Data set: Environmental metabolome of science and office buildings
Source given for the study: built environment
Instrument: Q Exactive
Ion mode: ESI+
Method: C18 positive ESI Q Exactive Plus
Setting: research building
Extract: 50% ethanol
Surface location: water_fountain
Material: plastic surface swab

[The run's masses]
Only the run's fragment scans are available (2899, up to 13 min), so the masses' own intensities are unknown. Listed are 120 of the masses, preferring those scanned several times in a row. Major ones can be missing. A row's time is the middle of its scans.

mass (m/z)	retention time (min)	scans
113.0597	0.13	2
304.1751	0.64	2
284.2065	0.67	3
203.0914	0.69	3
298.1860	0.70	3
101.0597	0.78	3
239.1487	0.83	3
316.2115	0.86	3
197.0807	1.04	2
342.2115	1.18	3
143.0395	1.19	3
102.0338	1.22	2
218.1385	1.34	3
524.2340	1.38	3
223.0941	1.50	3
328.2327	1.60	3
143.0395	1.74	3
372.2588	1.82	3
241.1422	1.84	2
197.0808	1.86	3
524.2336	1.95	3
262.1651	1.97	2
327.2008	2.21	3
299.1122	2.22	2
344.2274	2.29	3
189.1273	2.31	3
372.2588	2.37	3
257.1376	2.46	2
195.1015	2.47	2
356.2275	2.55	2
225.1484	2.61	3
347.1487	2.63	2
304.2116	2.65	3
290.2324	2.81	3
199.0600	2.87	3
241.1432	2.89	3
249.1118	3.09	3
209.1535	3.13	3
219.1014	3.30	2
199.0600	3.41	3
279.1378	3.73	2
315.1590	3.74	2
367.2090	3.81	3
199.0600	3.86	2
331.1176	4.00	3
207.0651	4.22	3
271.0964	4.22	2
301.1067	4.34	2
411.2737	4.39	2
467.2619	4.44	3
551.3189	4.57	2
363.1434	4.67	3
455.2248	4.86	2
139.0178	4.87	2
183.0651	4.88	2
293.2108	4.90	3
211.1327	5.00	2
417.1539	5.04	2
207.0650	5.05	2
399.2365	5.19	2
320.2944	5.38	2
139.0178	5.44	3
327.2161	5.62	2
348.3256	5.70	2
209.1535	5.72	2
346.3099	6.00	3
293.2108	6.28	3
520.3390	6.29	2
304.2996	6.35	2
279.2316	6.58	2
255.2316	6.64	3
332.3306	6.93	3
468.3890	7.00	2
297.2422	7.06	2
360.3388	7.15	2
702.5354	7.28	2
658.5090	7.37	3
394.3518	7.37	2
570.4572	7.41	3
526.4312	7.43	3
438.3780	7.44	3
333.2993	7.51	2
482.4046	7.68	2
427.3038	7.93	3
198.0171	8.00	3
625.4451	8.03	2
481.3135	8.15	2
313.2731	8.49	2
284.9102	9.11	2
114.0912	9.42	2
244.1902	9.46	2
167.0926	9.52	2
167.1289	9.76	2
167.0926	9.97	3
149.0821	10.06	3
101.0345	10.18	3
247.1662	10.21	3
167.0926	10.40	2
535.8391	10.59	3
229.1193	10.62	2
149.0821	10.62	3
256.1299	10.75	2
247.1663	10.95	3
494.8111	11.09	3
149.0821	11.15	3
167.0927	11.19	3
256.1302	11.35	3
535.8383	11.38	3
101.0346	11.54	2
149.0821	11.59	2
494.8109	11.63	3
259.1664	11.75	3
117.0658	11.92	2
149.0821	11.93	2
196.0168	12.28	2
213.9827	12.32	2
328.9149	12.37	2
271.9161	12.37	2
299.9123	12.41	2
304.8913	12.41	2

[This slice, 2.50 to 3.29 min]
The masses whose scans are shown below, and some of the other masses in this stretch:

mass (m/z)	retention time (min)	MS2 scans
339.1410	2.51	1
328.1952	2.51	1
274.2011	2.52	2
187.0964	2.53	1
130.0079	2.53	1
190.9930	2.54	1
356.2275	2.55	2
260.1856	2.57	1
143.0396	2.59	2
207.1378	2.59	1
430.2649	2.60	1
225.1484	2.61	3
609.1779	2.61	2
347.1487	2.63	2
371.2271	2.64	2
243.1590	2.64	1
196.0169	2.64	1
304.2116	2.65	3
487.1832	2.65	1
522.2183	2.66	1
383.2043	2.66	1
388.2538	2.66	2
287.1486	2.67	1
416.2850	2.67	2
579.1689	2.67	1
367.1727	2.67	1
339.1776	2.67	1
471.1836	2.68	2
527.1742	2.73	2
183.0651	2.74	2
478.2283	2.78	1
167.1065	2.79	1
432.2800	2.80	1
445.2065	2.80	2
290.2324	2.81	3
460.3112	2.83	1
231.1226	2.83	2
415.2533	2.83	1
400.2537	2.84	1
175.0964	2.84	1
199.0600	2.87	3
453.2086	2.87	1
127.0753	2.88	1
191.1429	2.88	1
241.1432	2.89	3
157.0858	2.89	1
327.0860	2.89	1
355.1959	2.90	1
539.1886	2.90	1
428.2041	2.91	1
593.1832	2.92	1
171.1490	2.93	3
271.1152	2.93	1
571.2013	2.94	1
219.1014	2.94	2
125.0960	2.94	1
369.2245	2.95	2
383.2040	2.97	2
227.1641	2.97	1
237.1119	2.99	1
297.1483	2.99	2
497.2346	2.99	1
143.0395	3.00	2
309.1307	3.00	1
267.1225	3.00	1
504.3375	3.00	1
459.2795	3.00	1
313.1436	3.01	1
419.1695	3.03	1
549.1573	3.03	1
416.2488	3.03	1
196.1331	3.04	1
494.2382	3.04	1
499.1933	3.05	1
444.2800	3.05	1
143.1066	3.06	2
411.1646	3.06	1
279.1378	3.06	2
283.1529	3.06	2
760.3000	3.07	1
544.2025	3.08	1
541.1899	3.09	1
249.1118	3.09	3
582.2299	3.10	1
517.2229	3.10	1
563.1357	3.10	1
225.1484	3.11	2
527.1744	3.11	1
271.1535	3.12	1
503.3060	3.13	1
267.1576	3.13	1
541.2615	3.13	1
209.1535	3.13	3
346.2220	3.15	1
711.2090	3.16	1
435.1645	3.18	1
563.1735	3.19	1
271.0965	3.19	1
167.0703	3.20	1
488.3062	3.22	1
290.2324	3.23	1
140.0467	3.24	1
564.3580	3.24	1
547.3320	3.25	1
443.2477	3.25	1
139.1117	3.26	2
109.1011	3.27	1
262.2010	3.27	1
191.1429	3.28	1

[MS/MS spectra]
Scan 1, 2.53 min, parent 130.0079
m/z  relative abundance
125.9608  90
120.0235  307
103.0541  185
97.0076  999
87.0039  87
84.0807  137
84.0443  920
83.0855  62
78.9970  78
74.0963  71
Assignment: Formula: undetermined. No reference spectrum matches.

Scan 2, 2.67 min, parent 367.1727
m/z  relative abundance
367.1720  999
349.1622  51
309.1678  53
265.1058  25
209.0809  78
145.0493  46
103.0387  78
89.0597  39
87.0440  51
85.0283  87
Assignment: C17H28NaO7+; most likely C17H28O7 as [M+Na]+. No structure assigned. Estimated probability 0.90.
Peaks:
367.1720 = C17H28NaO7+ (precursor)
349.1622 = C17H26NaO6+ loss of H2O
309.1678 = C15H26NaO5+ loss of C2H2O2
209.0809 = C11H13O4+
145.0493 = C6H9O4+
103.0387 = C4H7O3+
89.0597 = C4H9O2+
87.0440 = C4H7O2+
85.0283 = C4H5O2+

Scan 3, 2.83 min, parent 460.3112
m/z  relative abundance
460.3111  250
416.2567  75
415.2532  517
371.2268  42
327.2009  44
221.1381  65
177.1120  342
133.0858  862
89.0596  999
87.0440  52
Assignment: Tentatively PEG-10EO, CCOCCOCCOCCOCCOCCOCCOCCOCCOCCO (C20H42O10, [M+NH4]+). Estimated probability 0.55. Class: Organooxygen compounds.
Peaks:
460.3111 = C20H46NO10+ (precursor)
415.2532 = C18H39O10+ loss of C2H7N
371.2268 = C16H35O9+ loss of C4H11NO
327.2009 = C14H31O8+
221.1381 = C10H21O5+
177.1120 = C8H17O4+
133.0858 = C6H13O3+
89.0596 = C4H9O2+
87.0440 = C4H7O2+
Structure candidates for C20H42O10 [M+NH4]+, most likely first:
0.55 PEG-10EO, CCOCCOCCOCCOCCOCCOCCOCCOCCOCCO
0.45 something else

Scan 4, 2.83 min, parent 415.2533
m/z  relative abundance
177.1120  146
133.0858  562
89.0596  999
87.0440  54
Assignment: C18H38O10, [M+H]+: Nonaethylene glycol or an isomer (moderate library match). OCCOCCOCCOCCOCCOCCOCCOCCOCCO. (Organic oxygen compounds > Organooxygen compounds).
Peaks:
177.1120 = C8H17O4+
133.0858 = C6H13O3+
89.0596 = C4H9O2+
87.0440 = C4H7O2+

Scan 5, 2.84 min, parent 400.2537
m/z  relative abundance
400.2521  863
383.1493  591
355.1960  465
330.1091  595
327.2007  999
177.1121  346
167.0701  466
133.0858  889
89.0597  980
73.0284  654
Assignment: C17H38NO9+; most likely C17H34O9 as [M+NH4]+. No structure assigned. A better scan would help confirm this. Estimated probability 0.77.
Peaks:
400.2521 = C17H38NO9+ (precursor)
355.1960 = C15H31O9+ loss of C2H7N
327.2007 = C14H31O8+ loss of C3H7NO
177.1121 = C8H17O4+
167.0701 = C9H11O3+
133.0858 = C6H13O3+
89.0597 = C4H9O2+
73.0284 = C3H5O2+
Structure candidates for C17H34O9 [M+NH4]+, most likely first:
0.18 CCOC(=O)CCOCCOCCOCCOCCOCCOCCO
0.08 OCCOCCOCCOCCOCCOCCOCCOCC1CO1
0.74 something else

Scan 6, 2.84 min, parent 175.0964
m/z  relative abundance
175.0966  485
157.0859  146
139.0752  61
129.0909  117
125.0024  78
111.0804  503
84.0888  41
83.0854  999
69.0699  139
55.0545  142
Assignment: [M+H]+ of Suberic acid (C8H14O4); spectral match. O=C(O)CCCCCCC(=O)O.
Peaks:
175.0966 = C8H15O4+ (precursor)
157.0859 = C8H13O3+ loss of H2O
139.0752 = C8H11O2+ loss of 2 H2O
129.0909 = C7H13O2+ loss of CH2O2
111.0804 = C7H11O+ loss of CH2O2 + H2O
83.0854 = C6H11+ loss of C2H4O4
69.0699 = C5H9+
55.0545 = C4H7+

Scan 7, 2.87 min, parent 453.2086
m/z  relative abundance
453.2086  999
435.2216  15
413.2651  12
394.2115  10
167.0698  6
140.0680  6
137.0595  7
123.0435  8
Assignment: Elutes with scan 4, and the two masses fit one molecule, C18H38O10, as [M+H]+ there and [M+K]+ here. So this ion is probably C18H38KO10+.

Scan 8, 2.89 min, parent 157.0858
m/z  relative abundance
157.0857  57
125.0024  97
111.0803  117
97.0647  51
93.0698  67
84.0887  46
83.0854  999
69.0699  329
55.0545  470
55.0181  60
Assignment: Elutes with scan 6, and the two masses fit one molecule, C8H14O4, as [M+H]+ there and [M+H-H2O]+ here. The ion is then C8H13O3+.
Peaks:
157.0857 = C8H13O3+ (precursor)
111.0803 = C7H11O+ loss of CH2O2
97.0647 = C6H9O+ loss of C2H4O2
93.0698 = C7H9+ loss of CH2O2 + H2O
83.0854 = C6H11+ loss of C2H2O3
69.0699 = C5H9+ loss of C3H4O3
55.0545 = C4H7+
55.0181 = C3H3O+

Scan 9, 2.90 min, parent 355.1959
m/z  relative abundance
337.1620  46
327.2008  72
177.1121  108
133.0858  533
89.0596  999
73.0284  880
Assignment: C15H31O9+; most likely C15H30O9 as [M+H]+. No structure assigned. Estimated probability 0.98. Class: Carboxylic acids and derivatives.
Peaks:
327.2008 = C14H31O8+ loss of CO
177.1121 = C8H17O4+
133.0858 = C6H13O3+
89.0596 = C4H9O2+
73.0284 = C3H5O2+
Structure candidates for C15H30O9 [M+H]+, most likely first:
0.22 O=COCCOCCOCCOCCOCCOCCOCCO (in silico)
0.78 something else

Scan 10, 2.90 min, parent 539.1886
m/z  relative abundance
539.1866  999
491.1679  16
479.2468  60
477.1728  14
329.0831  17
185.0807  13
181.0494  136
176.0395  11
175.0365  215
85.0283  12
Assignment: C27H32NaO10+; most likely C27H32O10 as [M+Na]+. No structure assigned. Estimated probability 0.71.
Peaks:
539.1866 = C27H32NaO10+ (precursor)
491.1679 = C26H28NaO8+ loss of CH4O2
329.0831 = C12H18NaO9+
185.0807 = C9H13O4+
181.0494 = C9H9O4+
175.0365 = C8H8NaO3+
85.0283 = C4H5O2+
Structure candidates for C27H32O10 [M+Na]+, most likely first:
0.24 COc1cc(C(O)C(CO)Oc2ccc(C(O)C(CO)c3ccc(O)c(OC)c3)cc2OC)ccc1O
0.76 something else

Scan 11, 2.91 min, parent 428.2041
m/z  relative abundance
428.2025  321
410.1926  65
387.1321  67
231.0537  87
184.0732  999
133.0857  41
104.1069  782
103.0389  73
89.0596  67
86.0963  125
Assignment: Likely the lipid LPC 9:1;O2 (C17H34NO9P, [M+H]+). Estimated probability 0.76.
Peaks:
428.2025 = C17H35NO9P+ (precursor)
410.1926 = C17H33NO8P+ loss of H2O
184.0732 = C5H15NO4P+
133.0857 = C6H13O3+
104.1069 = C5H14NO+
103.0389 = C4H7O3+
89.0596 = C4H9O2+
86.0963 = C5H12N+

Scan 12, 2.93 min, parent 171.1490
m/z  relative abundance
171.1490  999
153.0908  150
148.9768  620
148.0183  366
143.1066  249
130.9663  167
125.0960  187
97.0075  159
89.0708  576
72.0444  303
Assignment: Best ion formula, uncertain: C9H19N2O+.

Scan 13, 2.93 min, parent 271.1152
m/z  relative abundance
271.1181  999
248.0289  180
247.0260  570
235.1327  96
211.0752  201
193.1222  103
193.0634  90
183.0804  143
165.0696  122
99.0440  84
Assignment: Fragments with one fitting formula: 99.0440 C5H7O2+. Formula: undetermined. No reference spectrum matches.

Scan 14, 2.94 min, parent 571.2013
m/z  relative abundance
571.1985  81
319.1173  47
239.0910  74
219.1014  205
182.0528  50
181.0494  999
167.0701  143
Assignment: C26H35O14+; most likely C26H34O14 as [M+H]+. No structure assigned. Estimated probability 0.87.
Peaks:
571.1985 = C26H35O14+ (precursor)
319.1173 = C17H19O6+
239.0910 = C12H15O5+
219.1014 = C13H15O3+
181.0494 = C9H9O4+
167.0701 = C9H11O3+

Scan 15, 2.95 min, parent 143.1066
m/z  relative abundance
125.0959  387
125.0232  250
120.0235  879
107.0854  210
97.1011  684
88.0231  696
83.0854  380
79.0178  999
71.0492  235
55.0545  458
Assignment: The ion is C8H15O2+. Possibly formed in the source.

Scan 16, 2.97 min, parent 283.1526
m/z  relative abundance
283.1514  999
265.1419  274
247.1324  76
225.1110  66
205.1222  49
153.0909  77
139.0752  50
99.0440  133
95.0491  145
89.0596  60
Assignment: Neutral losses: H2O to 265.1419, 2 H2O to 247.1324. Fragments with one fitting formula: 139.0752 C8H11O2+, 99.0440 C5H7O2+, 95.0491 C6H7O+, 89.0596 C4H9O2+. Formula: undetermined. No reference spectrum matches.

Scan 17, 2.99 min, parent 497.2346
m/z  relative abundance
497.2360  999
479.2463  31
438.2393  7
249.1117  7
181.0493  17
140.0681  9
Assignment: Best ion formula, uncertain: C20H42KO11+. This ion alone may not settle the call.

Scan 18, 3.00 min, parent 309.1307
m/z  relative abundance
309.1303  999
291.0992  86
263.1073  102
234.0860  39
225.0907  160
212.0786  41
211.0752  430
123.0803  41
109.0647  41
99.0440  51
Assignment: The ion is C14H22NaO6+. A better scan would help confirm this.

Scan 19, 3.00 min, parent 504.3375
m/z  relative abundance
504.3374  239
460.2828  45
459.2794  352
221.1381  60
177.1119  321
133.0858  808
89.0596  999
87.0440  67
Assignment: Tentatively CCOCCOCCOCCOCCOCCOCCOCCOCCOCCOCCO (C22H46O11, [M+NH4]+). Estimated probability 0.64. Class: Organooxygen compounds.
Peaks:
504.3374 = C22H50NO11+ (precursor)
459.2794 = C20H43O11+ loss of C2H7N
221.1381 = C10H21O5+
177.1119 = C8H17O4+
133.0858 = C6H13O3+
89.0596 = C4H9O2+
87.0440 = C4H7O2+
Structure candidates for C22H46O11 [M+NH4]+, most likely first:
0.64 CCOCCOCCOCCOCCOCCOCCOCCOCCOCCOCCO
0.03 OCCOCCOCCOCCOCCCCOCCOCCOCCOCCOCCO
0.33 something else

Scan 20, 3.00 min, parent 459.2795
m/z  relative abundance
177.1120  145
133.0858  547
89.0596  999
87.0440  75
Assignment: Level 3: C20H42O11 | [M+H]+ | decaethylene glycol or isomer | OCCOCCOCCOCCOCCOCCOCCOCCOCCOCCO. (Organic oxygen compounds > Organooxygen compounds).
Peaks:
177.1120 = C8H17O4+
133.0858 = C6H13O3+
89.0596 = C4H9O2+
87.0440 = C4H7O2+

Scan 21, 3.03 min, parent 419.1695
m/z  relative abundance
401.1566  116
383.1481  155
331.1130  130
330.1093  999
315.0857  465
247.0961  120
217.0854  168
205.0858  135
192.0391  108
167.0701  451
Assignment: [M+H]+ of C22H26O8; probably syringaresinol, COc1cc(C2OCC3C(c4cc(OC)c(O)c(OC)c4)OCC23)cc(OC)c1O or a near isomer. Estimated probability 0.79.
Peaks:
383.1481 = C22H23O6+ loss of 2 H2O
330.1093 = C18H18O6+•
315.0857 = C17H15O6+
247.0961 = C14H15O4+
217.0854 = C13H13O3+
205.0858 = C12H13O3+
167.0701 = C9H11O3+
Structure candidates for C22H26O8 [M+H]+, most likely first:
0.43 syringaresinol, COc1cc(C2OCC3C(c4cc(OC)c(O)c(OC)c4)OCC23)cc(OC)c1O
0.57 something else

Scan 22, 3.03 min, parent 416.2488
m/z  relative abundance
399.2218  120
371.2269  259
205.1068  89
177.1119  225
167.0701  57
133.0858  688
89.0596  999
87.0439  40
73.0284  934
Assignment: C17H38NO10+; most likely C17H34O10 as [M+NH4]+. No structure assigned. Estimated probability 0.88. Class: Carboxylic acids and derivatives.
Peaks:
399.2218 = C17H35O10+ loss of NH3
371.2269 = C16H35O9+ loss of CH3NO
205.1068 = C9H17O5+
177.1119 = C8H17O4+
167.0701 = C9H11O3+
133.0858 = C6H13O3+
89.0596 = C4H9O2+
87.0439 = C4H7O2+
73.0284 = C3H5O2+
Structure candidates for C17H34O10 [M+NH4]+, most likely first:
0.21 O=COCCOCCOCCOCCOCCOCCOCCOCCO (in silico)
0.79 something else

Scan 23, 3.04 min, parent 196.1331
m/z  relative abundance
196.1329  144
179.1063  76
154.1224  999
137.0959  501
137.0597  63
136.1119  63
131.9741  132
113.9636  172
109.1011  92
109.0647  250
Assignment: The ion is C11H18NO2+. Estimated probability 0.99.
Peaks:
196.1329 = C11H18NO2+ (precursor)
179.1063 = C11H15O2+ loss of NH3
154.1224 = C9H16NO+ loss of C2H2O
137.0959 = C9H13O+ loss of C2H5NO
137.0597 = C8H9O2+ loss of C3H9N
136.1119 = C9H14N+ loss of C2H4O2
109.1011 = C8H13+ loss of C3H5NO2
109.0647 = C7H9O+ loss of C4H9NO

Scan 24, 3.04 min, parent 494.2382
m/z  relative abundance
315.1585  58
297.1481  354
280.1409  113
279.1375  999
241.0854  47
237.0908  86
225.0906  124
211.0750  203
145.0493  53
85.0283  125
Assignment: C25H36NO9+; most likely C25H32O9 as [M+NH4]+. No structure assigned. Much of the strong signal is not assigned to this ion.

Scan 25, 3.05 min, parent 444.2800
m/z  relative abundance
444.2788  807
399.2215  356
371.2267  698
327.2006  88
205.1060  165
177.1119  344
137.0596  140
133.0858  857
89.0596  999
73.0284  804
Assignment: Best ion formula, uncertain: C19H42NO10+. Estimated probability 0.61.
Peaks:
444.2788 = C19H42NO10+ (precursor)
399.2215 = C17H35O10+ loss of C2H7N
371.2267 = C16H35O9+ loss of C3H7NO
327.2006 = C14H31O8+
205.1060 = C9H17O5+
177.1119 = C8H17O4+
137.0596 = C8H9O2+
133.0858 = C6H13O3+
89.0596 = C4H9O2+
73.0284 = C3H5O2+
Structure candidates for C19H38O10 [M+NH4]+, most likely first:
0.45 CCOC(=O)CCOCCOCCOCCOCCOCCOCCOCCO
0.55 something else

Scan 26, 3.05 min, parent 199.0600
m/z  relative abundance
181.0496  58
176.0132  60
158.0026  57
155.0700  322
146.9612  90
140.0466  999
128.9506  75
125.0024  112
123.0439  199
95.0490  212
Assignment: [M+H]+ of C9H10O5; a weak lead is Syringic acid, COc1cc(C(=O)O)cc(OC)c1O or something close to it. Estimated probability 0.53. Class: Benzene and substituted derivatives.
Peaks:
181.0496 = C9H9O4+ loss of H2O
155.0700 = C8H11O3+ loss of CO2
140.0466 = C7H8O3+•
123.0439 = C7H7O2+ loss of C2H4O3
95.0490 = C6H7O+
Structure candidates for C9H10O5 [M+H]+, most likely first:
0.41 Syringic acid, COc1cc(C(=O)O)cc(OC)c1O
0.18 3-Hydroxy-4,5-dimethoxybenzoic acid, COc1cc(C(=O)O)cc(O)c1OC
0.41 something else

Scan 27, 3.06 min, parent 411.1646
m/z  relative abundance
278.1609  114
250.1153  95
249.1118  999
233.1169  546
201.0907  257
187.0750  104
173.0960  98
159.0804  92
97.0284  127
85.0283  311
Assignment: The ion is C20H27O9+. Estimated probability 0.95.
Peaks:
249.1118 = C14H17O4+
233.1169 = C14H17O3+
201.0907 = C13H13O2+
187.0750 = C12H11O2+
173.0960 = C12H13O+
159.0804 = C11H11O+
97.0284 = C5H5O2+
85.0283 = C4H5O2+

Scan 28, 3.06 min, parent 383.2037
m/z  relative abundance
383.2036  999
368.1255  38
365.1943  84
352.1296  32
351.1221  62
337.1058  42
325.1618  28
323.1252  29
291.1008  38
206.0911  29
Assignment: Best ion formula, uncertain: C18H32NaO7+. A better scan would help confirm this.

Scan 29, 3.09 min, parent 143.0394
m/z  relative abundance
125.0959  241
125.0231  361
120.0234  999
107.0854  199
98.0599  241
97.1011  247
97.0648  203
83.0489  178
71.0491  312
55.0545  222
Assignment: Fragments with one fitting formula: 98.0599 C5H8NO+, 97.0648 C6H9O+, 83.0489 C5H7O+, 71.0491 C4H7O+. Formula: undetermined. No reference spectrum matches.

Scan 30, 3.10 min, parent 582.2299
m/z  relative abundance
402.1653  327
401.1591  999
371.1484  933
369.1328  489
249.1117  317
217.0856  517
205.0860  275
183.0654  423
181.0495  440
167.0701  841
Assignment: Ranked ion formulas (unconfirmed): C29H37NNaO10+ 0.11. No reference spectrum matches.

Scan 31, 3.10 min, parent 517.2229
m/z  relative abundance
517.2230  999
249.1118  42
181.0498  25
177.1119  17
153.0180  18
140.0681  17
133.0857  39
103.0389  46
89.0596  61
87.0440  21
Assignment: Fragments with one fitting formula: 133.0857 C6H13O3+, 103.0389 C4H7O3+, 89.0596 C4H9O2+, 87.0440 C4H7O2+. Ranked ion formulas (unconfirmed): C19H37N2O14+ 0.49; C31H33O7+ 0.16. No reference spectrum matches.

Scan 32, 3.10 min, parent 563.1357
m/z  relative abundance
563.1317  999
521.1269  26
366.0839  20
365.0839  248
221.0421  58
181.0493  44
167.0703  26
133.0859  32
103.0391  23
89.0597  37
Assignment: Fragments with one fitting formula: 167.0703 C9H11O3+, 133.0859 C6H13O3+, 103.0391 C4H7O3+, 89.0597 C4H9O2+. Formula: undetermined. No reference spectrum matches.

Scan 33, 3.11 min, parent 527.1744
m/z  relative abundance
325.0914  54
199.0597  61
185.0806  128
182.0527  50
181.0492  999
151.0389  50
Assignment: [M+H]+ of C24H30O13; a weak lead is COc1cc(C(=O)OCC2OC(Oc3cc(OC)c(OC)c(OC)c3)C(O)C(O)C2O)cc(OC)c1O or something close to it. Estimated probability 0.53. Class: Tannins.
Peaks:
325.0914 = C15H17O8+
199.0597 = C9H11O5+
185.0806 = C9H13O4+
181.0492 = C9H9O4+
151.0389 = C8H7O3+
Structure candidates for C24H30O13 [M+H]+, most likely first:
0.12 COc1cc(C(=O)OCC2OC(Oc3cc(OC)c(OC)c(OC)c3)C(O)C(O)C2O)cc(OC)c1O
0.04 COc1cc(OC)c(OC2OC(COC(=O)c3cc(OC)c(O)c(OC)c3)C(O)C(O)C2O)c(OC)c1 (in silico)
0.84 something else

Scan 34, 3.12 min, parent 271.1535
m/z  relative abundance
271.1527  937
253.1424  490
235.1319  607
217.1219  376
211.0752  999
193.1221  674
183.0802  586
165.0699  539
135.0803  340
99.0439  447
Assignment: C14H23O5+; most likely C14H22O5 as [M+H]+. No structure assigned. A better scan would help confirm this. Estimated probability 0.77.
Peaks:
271.1527 = C14H23O5+ (precursor)
253.1424 = C14H21O4+ loss of H2O
235.1319 = C14H19O3+ loss of 2 H2O
217.1219 = C14H17O2+ loss of 3 H2O
193.1221 = C12H17O2+ loss of C2H6O3
183.0802 = C13H11O+
135.0803 = C9H11O+
99.0439 = C5H7O2+

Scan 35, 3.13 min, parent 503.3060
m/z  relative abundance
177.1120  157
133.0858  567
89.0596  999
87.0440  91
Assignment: Level 2: undecaethylene glycol | C22H46O12 | [M+H]+ | OCCOCCOCCOCCOCCOCCOCCOCCOCCOCCOCCO.
Peaks:
177.1120 = C8H17O4+ from *CCOCCOCCOCCO
133.0858 = C6H13O3+ from *CCOCCOCCO
89.0596 = C4H9O2+ from *CCOCCO
87.0440 = C4H7O2+

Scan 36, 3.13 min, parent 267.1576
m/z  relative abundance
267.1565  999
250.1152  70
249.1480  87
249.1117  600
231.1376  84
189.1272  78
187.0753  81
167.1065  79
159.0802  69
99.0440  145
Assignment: Neutral losses: H2O to 249.1480, 2 H2O to 231.1376. Fragments with one fitting formula: 167.1065 C10H15O2+, 99.0440 C5H7O2+. Formula: undetermined. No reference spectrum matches.

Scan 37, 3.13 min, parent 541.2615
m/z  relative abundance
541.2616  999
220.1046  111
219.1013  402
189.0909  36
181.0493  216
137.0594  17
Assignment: Appears at about the same time as scan 35, and the two masses fit one molecule, C22H46O12, as [M+H]+ there and [M+K]+ here. Likely undecaethylene glycol, OCCOCCOCCOCCOCCOCCOCCOCCOCCOCCOCCO (C22H46O12, [M+K]+). Estimated probability 0.88. Class: Organooxygen compounds. This ion alone may not settle the call.
Peaks:
541.2616 = C22H46KO12+ (precursor)
219.1013 = C13H15O3+
189.0909 = C12H13O2+
181.0493 = C9H9O4+
137.0594 = C8H9O2+

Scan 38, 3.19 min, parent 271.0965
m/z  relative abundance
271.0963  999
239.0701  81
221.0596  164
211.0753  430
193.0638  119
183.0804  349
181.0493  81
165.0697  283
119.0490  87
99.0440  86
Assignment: [M+H]+ of C16H14O4; a weak lead is COc1cc(C=Cc2ccc(O)c(C=O)c2)ccc1O or something close to it. Estimated probability 0.50. Class: Stilbenes.
Peaks:
271.0963 = C16H15O4+ (precursor)
239.0701 = C15H11O3+ loss of CH4O
221.0596 = C15H9O2+
211.0753 = C14H11O2+ loss of C2H4O2
193.0638 = C14H9O+ loss of C2H6O3
183.0804 = C13H11O+ loss of C3H4O3
181.0493 = C9H9O4+ loss of C7H6
165.0697 = C13H9+
119.0490 = C8H7O+
99.0440 = C5H7O2+
Structure candidates for C16H14O4 [M+H]+, most likely first:
0.12 COc1cc(C=Cc2ccc(O)c(C=O)c2)ccc1O
0.05 COc1cc(C=Cc2ccc(O)cc2)cc(C=O)c1O (in silico)
0.83 something else

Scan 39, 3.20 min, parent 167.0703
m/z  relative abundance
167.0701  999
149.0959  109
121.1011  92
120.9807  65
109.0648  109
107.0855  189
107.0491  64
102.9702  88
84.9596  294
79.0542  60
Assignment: C9H11O3+; most likely C9H10O3 as [M+H]+. No structure assigned. Estimated probability 0.83.
Peaks:
167.0701 = C9H11O3+ (precursor)
109.0648 = C7H9O+ loss of C2H2O2
107.0491 = C7H7O+ loss of C2H4O2
79.0542 = C6H7+ loss of C3H4O3

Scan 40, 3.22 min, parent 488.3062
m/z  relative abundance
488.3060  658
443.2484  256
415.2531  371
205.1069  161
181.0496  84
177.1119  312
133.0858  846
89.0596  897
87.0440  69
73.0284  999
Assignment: C21H46NO11+; most likely C21H42O11 as [M+NH4]+. No structure assigned. Estimated probability 0.70.
Peaks:
488.3060 = C21H46NO11+ (precursor)
443.2484 = C19H39O11+ loss of C2H7N
415.2531 = C18H39O10+ loss of C3H7NO
205.1069 = C9H17O5+
181.0496 = C9H9O4+
177.1119 = C8H17O4+
133.0858 = C6H13O3+
89.0596 = C4H9O2+
87.0440 = C4H7O2+
73.0284 = C3H5O2+
Structure candidates, most likely first:
0.27 CCOC(=O)CCOCCOCCOCCOCCOCCOCCOCCOCCO as [M+NH4]+
0.07 OCCOCCOCCOCCOCCOCCOCCOCCOCCOCC1CO1 as [M+NH4]+
0.03 NCOCCOCCOCCOCCOCCOCCOCCOCCOCCOCCO as [M+H]+
0.03 O=CCCOCCOCCOCCOCCOCCOCCOCCOCCOCCO as [M+NH4]+ (in silico)
0.60 something else

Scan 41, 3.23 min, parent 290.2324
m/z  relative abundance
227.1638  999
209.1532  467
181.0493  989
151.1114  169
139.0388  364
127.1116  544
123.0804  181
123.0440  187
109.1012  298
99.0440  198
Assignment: C15H32NO4+; most likely C15H28O4 as [M+NH4]+. No structure assigned. Estimated probability 0.82.
Peaks:
227.1638 = C13H23O3+
209.1532 = C13H21O2+
151.1114 = C10H15O+
127.1116 = C8H15O+
123.0804 = C8H11O+
123.0440 = C7H7O2+
109.1012 = C8H13+
99.0440 = C5H7O2+

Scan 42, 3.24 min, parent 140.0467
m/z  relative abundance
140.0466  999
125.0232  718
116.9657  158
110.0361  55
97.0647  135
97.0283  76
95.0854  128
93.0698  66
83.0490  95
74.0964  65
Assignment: Fragments with one fitting formula: 125.0232 C6H5O3+, 97.0283 C5H5O2+, 83.0490 C5H7O+. Formula: undetermined. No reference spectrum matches.

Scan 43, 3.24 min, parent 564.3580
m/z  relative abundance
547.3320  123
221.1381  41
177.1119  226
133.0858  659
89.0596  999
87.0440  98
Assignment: Putatively dodecaethylene glycol (C24H50O13, [M+NH4]+): OCCOCCOCCOCCOCCOCCOCCOCCOCCOCCOCCOCCO. Compound class: Organic oxygen compounds / Organooxygen compounds.
Peaks:
547.3320 = C24H51O13+ loss of NH3
221.1381 = C10H21O5+ from *CCOCCOCCOCCOCCO
177.1119 = C8H17O4+ from *CCOCCOCCOCCO
133.0858 = C6H13O3+ from *CCOCCOCCO
89.0596 = C4H9O2+ from *CCOCCO
87.0440 = C4H7O2+

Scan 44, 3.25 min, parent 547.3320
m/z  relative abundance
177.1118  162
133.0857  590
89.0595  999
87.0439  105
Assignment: Appears at about the same time as scan 43, and the two masses fit one molecule, C24H50O13, as [M+NH4]+ there and [M+H]+ here. The ion is then C24H51O13+.
Peaks:
177.1118 = C8H17O4+
133.0857 = C6H13O3+
89.0595 = C4H9O2+
87.0439 = C4H7O2+

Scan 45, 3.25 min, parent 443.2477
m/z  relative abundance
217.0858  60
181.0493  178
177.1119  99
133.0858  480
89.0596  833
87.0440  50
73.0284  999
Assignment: C19H39O11+; most likely C19H38O11 as [M+H]+. No structure assigned. Estimated probability 0.75.
Peaks:
217.0858 = C13H13O3+
181.0493 = C9H9O4+
177.1119 = C8H17O4+
133.0858 = C6H13O3+
89.0596 = C4H9O2+
87.0440 = C4H7O2+
73.0284 = C3H5O2+
Structure candidates for C19H38O11 [M+H]+, most likely first:
0.17 O=COCCOCCOCCOCCOCCOCCOCCOCCOCCO (in silico)
0.05 O=C(O)CCOCCOCCOCCOCCOCCOCCOCCOCCO
0.78 something else

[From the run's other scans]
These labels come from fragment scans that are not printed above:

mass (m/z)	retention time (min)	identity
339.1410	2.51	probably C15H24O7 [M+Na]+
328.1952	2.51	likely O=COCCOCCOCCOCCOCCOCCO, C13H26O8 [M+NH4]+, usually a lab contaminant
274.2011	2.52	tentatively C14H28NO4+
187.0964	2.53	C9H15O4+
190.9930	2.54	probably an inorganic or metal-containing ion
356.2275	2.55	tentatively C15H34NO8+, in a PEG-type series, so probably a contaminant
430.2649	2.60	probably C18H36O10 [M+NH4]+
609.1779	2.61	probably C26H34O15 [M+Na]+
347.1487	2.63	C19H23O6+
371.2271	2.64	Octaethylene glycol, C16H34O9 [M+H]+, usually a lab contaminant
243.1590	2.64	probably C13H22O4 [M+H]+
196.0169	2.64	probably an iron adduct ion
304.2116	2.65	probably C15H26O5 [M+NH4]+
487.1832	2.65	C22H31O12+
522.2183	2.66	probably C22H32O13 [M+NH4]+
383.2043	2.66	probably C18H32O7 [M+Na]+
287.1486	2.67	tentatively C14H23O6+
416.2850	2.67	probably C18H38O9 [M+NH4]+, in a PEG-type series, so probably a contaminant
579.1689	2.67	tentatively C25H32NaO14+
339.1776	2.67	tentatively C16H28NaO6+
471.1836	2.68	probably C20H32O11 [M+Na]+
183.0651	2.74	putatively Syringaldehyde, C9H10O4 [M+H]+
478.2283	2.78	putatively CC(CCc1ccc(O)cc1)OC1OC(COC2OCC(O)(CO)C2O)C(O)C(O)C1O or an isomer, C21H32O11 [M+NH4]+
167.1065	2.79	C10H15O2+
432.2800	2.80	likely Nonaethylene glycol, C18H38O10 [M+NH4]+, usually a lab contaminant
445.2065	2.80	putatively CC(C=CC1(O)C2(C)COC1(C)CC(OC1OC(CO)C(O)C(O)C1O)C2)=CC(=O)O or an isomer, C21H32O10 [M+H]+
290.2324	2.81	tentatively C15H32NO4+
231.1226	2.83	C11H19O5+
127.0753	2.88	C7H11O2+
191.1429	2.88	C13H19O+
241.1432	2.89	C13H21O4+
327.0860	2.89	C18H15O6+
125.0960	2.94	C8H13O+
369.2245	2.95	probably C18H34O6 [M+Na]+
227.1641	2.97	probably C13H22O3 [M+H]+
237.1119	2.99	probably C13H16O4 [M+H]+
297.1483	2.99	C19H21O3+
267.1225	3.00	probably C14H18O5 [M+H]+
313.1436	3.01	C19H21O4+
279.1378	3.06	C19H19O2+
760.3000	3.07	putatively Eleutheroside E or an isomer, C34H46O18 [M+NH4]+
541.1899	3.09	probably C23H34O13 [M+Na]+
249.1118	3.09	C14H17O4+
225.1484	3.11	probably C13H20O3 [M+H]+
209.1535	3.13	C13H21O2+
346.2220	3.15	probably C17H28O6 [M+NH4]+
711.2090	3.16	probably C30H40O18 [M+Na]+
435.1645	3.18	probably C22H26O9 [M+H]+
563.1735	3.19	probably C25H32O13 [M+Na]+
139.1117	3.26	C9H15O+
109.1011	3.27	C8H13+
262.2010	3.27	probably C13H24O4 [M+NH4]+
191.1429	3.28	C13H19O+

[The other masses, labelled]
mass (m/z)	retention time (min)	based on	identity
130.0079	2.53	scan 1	unknown
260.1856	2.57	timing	probably [M+NH4]+ of the molecule that gives 243.1590 (C13H22O4)
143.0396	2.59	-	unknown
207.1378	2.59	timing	probably [M+H-2H2O]+ of the molecule that gives 243.1590 (C13H22O4)
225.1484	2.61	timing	probably [M+H-H2O]+ of the molecule that gives 243.1590 (C13H22O4)
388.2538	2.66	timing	probably [M+NH4]+ of the molecule that gives 371.2271 (Octaethylene glycol), usually a lab contaminant
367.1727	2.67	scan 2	probably C17H28O7 [M+Na]+
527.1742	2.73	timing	probably [M+Na]+ of the molecule that gives 522.2183 (C22H32O13)
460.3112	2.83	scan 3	tentatively PEG-10EO, C20H42O10 [M+NH4]+, usually a lab contaminant
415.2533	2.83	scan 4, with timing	probably [M+H]+ of the molecule that gives 432.2800 (likely Nonaethylene glycol), usually a lab contaminant
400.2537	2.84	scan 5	probably C17H34O9 [M+NH4]+, in a PEG-type series, so probably a contaminant
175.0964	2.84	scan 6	putatively Suberic acid, C8H14O4 [M+H]+
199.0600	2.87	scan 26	tentatively Syringic acid or an isomer, C9H10O5 [M+H]+
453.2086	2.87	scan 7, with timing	probably [M+K]+ of the molecule that gives 432.2800 (likely Nonaethylene glycol), usually a lab contaminant
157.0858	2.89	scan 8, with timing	probably [M+H-H2O]+ of the molecule that gives 175.0964 (putatively Suberic acid)
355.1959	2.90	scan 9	probably C15H30O9 [M+H]+
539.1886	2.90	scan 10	probably C27H32O10 [M+Na]+
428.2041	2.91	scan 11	likely LPC 9:1;O2, C17H34NO9P [M+H]+
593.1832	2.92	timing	probably [M+Na]+ of the molecule that gives 571.2013 (C26H34O14)
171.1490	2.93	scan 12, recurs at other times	tentatively C9H19N2O+ (perhaps background, or a peak's tail)
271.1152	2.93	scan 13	unknown
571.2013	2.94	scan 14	probably C26H34O14 [M+H]+
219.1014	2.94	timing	probably [M+H-H2O]+ of the molecule that gives 237.1119 (C13H16O4)
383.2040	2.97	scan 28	tentatively C18H32NaO7+
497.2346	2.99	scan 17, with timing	probably [M+K]+ of the molecule that gives 459.2795 (tentatively decaethylene glycol or an isomer), usually a lab contaminant
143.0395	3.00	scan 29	unknown
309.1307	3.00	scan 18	probably C14H22NaO6+
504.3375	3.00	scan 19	tentatively CCOCCOCCOCCOCCOCCOCCOCCOCCOCCOCCO, C22H46O11 [M+NH4]+, usually a lab contaminant
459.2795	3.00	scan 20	tentatively decaethylene glycol or an isomer, C20H42O11 [M+H]+, usually a lab contaminant
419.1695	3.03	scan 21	likely syringaresinol or an isomer, C22H26O8 [M+H]+
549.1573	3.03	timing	probably [M+Na]+ of the molecule that gives 527.1744 (C24H30O13)
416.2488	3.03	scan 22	probably C17H34O10 [M+NH4]+, in a PEG-type series, so probably a contaminant
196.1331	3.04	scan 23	C11H18NO2+
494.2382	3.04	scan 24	probably C25H32O9 [M+NH4]+ (the spectrum may be mixed)
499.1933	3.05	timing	probably [M+Na]+ of the molecule that gives 494.2382 (C25H32O9)
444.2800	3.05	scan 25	tentatively C19H42NO10+, in a PEG-type series, so probably a contaminant
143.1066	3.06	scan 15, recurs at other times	probably C8H15O2+ (perhaps background, or a peak's tail)
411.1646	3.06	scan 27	C20H27O9+
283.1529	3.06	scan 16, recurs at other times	unknown (perhaps background, or a peak's tail)
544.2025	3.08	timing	probably [M+NH4]+ of the molecule that gives 527.1744 (C24H30O13)
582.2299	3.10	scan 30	unknown
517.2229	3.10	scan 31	unknown
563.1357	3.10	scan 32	unknown
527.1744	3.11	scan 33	tentatively COc1cc(C(=O)OCC2OC(Oc3cc(OC)c(OC)c(OC)c3)C(O)C(O)C2O)cc(OC)c1O or an isomer, C24H30O13 [M+H]+
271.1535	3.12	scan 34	probably C14H22O5 [M+H]+
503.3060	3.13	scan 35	putatively undecaethylene glycol, C22H46O12 [M+H]+, usually a lab contaminant
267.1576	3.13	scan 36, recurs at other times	unknown (perhaps background, or a peak's tail)
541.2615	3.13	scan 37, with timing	probably [M+K]+ of the molecule that gives 503.3060 (putatively undecaethylene glycol), usually a lab contaminant
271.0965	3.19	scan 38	tentatively COc1cc(C=Cc2ccc(O)c(C=O)c2)ccc1O or an isomer, C16H14O4 [M+H]+
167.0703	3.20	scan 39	probably C9H10O3 [M+H]+
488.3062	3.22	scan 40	probably C21H42O11 [M+NH4]+, in a PEG-type series, so probably a contaminant
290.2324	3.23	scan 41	probably C15H28O4 [M+NH4]+
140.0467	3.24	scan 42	unknown
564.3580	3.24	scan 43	putatively dodecaethylene glycol, C24H50O13 [M+NH4]+, usually a lab contaminant
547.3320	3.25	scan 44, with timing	probably [M+H]+ of the molecule that gives 564.3580 (putatively dodecaethylene glycol), usually a lab contaminant
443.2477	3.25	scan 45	probably C19H38O11 [M+H]+

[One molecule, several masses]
- At 2.64 min, 2 masses probably come from one molecule, Octaethylene glycol (C16H34O9), usually a lab contaminant: 371.2271 [M+H]+ and 388.2538 [M+NH4]+.
- At 2.64 min, 4 masses probably come from one molecule, C13H22O4: 243.1590 [M+H]+, 260.1856 [M+NH4]+, 225.1484 [M+H-H2O]+ and 207.1378 [M+H-2H2O]+.
- At 2.66 min, 2 masses probably come from one molecule, C22H32O13: 522.2183 [M+NH4]+ and 527.1742 [M+Na]+.
- At 2.80 min, 3 masses probably come from one molecule, likely Nonaethylene glycol (C18H38O10), usually a lab contaminant: 432.2800 [M+NH4]+, 415.2533 [M+H]+ and 453.2086 [M+K]+.
- At 2.84 min, 2 masses probably come from one molecule, putatively Suberic acid (C8H14O4): 175.0964 [M+H]+ and 157.0858 [M+H-H2O]+.
- At 2.94 min, 2 masses probably come from one molecule, C26H34O14: 571.2013 [M+H]+ and 593.1832 [M+Na]+.
- At 2.99 min, 2 masses probably come from one molecule, C13H16O4: 237.1119 [M+H]+ and 219.1014 [M+H-H2O]+.
- At 3.00 min, 2 masses probably come from one molecule, tentatively decaethylene glycol or an isomer (C20H42O11), usually a lab contaminant: 459.2795 [M+H]+ and 497.2346 [M+K]+.
- At 3.04 min, 2 masses probably come from one molecule, C25H32O9: 494.2382 [M+NH4]+ and 499.1933 [M+Na]+.
- At 3.11 min, 3 masses probably come from one molecule, tentatively COc1cc(C(=O)OCC2OC(Oc3cc(OC)c(OC)c(OC)c3)C(O)C(O)C2O)cc(OC)c1O or an isomer (C24H30O13): 527.1744 [M+H]+, 549.1573 [M+Na]+ and 544.2025 [M+NH4]+.
- At 3.13 min, 2 masses probably come from one molecule, putatively undecaethylene glycol (C22H46O12), usually a lab contaminant: 503.3060 [M+H]+ and 541.2615 [M+K]+.
- At 3.24 min, 2 masses probably come from one molecule, putatively dodecaethylene glycol (C24H50O13), usually a lab contaminant: 564.3580 [M+NH4]+ and 547.3320 [M+H]+.